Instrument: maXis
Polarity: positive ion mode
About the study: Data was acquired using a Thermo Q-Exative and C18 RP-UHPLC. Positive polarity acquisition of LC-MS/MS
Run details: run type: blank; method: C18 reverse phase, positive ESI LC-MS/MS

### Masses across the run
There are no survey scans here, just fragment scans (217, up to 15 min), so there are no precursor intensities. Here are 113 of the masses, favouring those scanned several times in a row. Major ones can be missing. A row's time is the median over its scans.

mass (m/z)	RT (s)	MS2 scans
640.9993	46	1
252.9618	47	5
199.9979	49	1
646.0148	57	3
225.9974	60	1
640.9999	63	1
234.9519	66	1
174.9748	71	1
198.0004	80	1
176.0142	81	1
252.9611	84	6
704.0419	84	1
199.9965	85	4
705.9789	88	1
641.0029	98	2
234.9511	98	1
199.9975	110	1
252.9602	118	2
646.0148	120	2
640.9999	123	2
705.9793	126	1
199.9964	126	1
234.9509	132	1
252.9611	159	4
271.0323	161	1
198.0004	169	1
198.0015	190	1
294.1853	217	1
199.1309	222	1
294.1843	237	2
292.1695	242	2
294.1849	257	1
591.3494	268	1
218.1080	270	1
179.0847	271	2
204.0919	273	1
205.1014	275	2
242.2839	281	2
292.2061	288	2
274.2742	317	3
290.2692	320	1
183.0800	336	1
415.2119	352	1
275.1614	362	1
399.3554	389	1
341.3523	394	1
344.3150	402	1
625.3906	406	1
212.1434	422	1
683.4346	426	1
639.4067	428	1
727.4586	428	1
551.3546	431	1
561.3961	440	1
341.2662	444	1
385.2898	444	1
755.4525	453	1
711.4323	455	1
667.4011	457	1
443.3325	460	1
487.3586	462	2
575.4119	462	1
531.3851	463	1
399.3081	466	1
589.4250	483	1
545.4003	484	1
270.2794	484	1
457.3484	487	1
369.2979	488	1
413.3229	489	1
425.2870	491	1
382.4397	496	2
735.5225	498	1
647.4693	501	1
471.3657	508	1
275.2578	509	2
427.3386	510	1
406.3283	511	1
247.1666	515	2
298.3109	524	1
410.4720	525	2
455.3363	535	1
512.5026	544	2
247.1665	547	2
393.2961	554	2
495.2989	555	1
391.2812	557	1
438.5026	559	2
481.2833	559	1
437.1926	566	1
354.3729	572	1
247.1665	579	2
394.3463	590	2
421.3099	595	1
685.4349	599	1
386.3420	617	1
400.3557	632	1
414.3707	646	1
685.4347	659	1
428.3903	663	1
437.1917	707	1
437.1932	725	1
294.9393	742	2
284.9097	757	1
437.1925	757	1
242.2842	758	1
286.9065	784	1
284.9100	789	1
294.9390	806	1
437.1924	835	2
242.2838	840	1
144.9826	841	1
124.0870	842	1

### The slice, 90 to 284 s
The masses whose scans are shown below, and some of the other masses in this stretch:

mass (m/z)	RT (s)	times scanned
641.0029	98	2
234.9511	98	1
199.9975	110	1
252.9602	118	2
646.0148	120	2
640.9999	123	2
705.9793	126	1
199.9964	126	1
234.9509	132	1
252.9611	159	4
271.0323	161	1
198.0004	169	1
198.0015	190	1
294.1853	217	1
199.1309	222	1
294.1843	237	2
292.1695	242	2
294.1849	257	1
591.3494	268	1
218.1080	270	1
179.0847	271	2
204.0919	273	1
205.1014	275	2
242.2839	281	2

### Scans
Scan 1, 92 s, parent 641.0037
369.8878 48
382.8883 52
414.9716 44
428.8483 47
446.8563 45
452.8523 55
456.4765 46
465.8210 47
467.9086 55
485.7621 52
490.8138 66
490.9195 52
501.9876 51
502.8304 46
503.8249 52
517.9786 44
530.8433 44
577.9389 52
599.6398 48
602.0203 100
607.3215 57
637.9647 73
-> Likely inorganic or metal-containing ion. Estimated probability 0.65.

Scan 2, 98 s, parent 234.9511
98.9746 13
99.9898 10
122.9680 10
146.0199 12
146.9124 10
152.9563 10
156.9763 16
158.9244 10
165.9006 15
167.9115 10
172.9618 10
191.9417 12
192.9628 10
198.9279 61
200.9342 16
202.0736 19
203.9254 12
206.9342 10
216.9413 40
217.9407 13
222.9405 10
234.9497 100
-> Likely inorganic or metal-containing ion. Estimated probability 0.65.

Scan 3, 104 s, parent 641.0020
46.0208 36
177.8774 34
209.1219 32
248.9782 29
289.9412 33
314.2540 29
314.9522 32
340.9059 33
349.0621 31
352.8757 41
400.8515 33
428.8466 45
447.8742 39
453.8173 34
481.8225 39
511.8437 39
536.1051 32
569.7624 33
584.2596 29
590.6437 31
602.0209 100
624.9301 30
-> Likely inorganic or metal-containing ion. Estimated probability 0.65.

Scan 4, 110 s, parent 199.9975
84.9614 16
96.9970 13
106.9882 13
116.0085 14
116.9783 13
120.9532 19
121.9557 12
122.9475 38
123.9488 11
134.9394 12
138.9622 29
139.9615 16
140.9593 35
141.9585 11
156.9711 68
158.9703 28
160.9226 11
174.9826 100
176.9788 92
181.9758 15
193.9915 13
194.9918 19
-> Likely inorganic or metal-containing ion. Estimated probability 0.65.

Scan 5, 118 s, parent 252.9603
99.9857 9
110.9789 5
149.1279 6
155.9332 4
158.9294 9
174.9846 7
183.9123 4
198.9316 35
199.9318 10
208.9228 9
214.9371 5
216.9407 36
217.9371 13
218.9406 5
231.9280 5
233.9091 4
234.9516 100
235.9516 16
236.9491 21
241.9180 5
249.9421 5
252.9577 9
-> Likely inorganic or metal-containing ion. Estimated probability 0.80.

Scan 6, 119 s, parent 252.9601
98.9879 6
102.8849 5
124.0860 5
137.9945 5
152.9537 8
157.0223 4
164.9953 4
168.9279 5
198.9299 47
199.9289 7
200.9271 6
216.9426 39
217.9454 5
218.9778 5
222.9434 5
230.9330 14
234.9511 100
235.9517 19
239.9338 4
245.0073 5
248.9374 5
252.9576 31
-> Likely inorganic or metal-containing ion. Estimated probability 0.80.

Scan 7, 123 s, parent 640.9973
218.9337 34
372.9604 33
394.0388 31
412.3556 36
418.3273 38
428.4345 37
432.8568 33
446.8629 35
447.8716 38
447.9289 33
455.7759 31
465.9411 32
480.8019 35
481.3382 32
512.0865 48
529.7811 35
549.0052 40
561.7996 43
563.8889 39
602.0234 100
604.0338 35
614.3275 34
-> Likely inorganic or metal-containing ion. Estimated probability 0.65.

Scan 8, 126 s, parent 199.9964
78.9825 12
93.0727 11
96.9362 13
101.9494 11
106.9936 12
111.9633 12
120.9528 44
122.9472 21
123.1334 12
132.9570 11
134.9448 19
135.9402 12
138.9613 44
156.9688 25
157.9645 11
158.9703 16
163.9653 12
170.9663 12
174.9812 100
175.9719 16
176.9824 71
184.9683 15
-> Likely inorganic or metal-containing ion. Estimated probability 0.65.

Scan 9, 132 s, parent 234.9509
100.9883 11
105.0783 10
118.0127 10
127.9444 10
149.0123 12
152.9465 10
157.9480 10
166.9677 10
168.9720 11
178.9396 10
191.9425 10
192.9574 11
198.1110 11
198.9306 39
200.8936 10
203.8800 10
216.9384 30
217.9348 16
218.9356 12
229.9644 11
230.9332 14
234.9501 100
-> Likely inorganic or metal-containing ion. Estimated probability 0.65.

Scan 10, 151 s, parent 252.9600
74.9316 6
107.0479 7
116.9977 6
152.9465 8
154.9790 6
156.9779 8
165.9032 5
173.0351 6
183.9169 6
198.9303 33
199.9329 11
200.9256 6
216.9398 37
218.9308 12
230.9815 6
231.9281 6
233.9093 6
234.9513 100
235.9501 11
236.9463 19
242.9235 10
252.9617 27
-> Likely inorganic or metal-containing ion. Estimated probability 0.65.

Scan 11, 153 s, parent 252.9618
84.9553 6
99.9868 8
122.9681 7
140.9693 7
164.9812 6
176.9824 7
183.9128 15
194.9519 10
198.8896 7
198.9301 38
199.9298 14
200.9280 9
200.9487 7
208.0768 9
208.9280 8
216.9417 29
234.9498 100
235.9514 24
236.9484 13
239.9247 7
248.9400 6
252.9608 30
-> Likely inorganic or metal-containing ion. Estimated probability 0.65.

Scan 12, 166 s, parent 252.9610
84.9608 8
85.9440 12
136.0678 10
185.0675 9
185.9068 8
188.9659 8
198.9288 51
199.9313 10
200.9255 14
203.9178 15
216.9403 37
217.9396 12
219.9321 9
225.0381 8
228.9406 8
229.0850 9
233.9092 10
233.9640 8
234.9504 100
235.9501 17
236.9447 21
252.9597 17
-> Likely inorganic or metal-containing ion. A better scan would help confirm this. Estimated probability 0.78.

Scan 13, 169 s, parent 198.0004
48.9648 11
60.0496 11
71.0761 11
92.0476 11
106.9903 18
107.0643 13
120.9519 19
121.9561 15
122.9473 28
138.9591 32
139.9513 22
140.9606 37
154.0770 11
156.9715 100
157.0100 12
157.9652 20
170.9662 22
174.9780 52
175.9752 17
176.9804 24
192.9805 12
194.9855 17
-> Likely inorganic or metal-containing ion. Estimated probability 0.65.

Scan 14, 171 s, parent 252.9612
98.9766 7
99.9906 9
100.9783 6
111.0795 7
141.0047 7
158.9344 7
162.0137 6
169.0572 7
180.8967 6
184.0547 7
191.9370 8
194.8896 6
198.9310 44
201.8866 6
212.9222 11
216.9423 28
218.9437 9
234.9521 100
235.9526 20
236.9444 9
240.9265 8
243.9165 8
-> Likely inorganic or metal-containing ion. Estimated probability 0.65.

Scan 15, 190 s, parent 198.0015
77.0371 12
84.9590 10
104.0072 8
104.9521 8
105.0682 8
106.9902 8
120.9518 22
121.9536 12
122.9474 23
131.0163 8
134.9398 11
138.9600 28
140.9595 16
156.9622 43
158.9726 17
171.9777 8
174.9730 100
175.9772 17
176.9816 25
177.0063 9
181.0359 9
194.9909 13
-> Likely inorganic or metal-containing ion. Estimated probability 0.65.

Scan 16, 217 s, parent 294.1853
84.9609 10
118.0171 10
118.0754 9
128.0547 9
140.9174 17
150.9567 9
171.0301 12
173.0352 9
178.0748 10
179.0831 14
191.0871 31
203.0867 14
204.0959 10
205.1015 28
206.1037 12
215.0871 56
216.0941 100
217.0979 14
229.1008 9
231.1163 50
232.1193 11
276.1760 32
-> Composition C20H24NO+; not identified further. A better scan would help confirm this.

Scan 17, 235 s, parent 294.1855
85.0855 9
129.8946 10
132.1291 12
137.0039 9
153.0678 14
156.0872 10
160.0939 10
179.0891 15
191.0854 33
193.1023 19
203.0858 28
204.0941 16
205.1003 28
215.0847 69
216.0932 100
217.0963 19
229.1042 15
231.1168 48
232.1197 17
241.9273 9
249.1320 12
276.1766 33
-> Composition C20H24NO+; not identified further. A better scan would help confirm this.

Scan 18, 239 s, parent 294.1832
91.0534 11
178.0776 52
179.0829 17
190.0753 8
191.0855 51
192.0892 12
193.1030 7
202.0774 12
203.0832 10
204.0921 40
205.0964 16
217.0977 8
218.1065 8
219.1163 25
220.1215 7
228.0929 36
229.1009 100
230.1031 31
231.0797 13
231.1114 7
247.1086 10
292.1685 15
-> Tentative composition C20H24NO+. Some main peaks are unassigned, so the spectrum may be mixed.

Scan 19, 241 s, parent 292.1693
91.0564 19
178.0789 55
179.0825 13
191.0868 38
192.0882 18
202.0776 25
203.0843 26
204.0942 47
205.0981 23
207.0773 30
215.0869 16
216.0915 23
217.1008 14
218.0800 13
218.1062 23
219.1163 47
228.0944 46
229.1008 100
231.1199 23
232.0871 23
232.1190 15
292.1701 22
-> Tentative composition C20H22NO+. A better scan would help confirm this.

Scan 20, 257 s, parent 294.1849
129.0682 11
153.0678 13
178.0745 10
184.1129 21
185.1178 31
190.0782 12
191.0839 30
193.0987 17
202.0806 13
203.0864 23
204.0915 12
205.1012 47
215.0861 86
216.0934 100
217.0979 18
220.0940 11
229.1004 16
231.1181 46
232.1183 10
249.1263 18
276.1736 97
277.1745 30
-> Composition C20H24NO+; not identified further. A better scan would help confirm this.

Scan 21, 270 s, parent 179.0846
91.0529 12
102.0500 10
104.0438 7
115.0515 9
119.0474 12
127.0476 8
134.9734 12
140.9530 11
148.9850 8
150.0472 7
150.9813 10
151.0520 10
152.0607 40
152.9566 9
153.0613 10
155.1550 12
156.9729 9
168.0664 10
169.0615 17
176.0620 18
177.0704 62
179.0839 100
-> Composition C14H11+; not identified further. A better scan would help confirm this.

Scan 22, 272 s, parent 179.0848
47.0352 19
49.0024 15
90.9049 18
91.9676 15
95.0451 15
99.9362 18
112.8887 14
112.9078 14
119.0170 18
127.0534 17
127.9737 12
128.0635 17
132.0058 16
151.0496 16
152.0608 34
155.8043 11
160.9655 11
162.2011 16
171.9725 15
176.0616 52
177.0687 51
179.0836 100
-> Tentative composition C14H11+. A better scan would help confirm this.

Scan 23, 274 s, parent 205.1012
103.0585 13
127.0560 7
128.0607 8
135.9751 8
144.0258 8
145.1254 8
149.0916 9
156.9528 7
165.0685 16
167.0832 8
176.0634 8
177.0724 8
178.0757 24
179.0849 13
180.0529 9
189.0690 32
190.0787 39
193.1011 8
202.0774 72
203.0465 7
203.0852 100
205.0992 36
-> Tentative composition C16H13+. A better scan would help confirm this.

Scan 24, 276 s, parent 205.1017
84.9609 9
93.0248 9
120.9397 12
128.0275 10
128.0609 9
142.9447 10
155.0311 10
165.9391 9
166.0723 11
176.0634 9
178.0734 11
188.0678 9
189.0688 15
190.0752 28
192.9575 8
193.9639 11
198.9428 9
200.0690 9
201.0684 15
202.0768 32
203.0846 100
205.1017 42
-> Tentative composition C16H13+.

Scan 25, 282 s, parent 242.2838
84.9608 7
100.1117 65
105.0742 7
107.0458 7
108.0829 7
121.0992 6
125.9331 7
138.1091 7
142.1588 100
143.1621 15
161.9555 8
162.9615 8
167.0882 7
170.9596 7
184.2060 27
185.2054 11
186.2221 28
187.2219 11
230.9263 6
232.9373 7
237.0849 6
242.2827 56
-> Composition C16H36N+; not identified further. A better scan would help confirm this. Estimated probability 0.97.
Annotated peaks: m/z 100.1117 C6H14N+ | m/z 142.1588 C9H20N+ | m/z 184.2060 C12H26N+ (C4H10 lost) | m/z 186.2221 C12H28N+ (C4H8 lost) | m/z 242.2827 C16H36N+ (precursor)

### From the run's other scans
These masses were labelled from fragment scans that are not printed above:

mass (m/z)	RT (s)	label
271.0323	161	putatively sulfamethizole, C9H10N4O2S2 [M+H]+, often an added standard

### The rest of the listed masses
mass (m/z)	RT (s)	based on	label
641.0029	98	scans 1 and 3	probably an inorganic or metal-containing ion
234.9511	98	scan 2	probably an inorganic or metal-containing ion
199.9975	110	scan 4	probably an inorganic or metal-containing ion
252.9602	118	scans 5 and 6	probably an inorganic or metal-containing ion
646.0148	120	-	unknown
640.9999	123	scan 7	probably an inorganic or metal-containing ion
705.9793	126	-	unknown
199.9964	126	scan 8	probably an inorganic or metal-containing ion
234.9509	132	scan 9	probably an inorganic or metal-containing ion
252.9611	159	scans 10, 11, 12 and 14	probably an inorganic or metal-containing ion
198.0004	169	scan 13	probably an inorganic or metal-containing ion
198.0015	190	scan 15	probably an inorganic or metal-containing ion
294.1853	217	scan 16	probably C20H24NO+
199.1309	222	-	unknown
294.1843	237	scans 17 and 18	probably C20H24NO+
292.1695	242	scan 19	tentatively C20H22NO+
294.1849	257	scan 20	probably C20H24NO+
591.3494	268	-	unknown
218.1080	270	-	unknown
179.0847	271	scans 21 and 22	probably C14H11+
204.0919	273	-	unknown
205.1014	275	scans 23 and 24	tentatively C16H13+
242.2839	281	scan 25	probably C16H36N+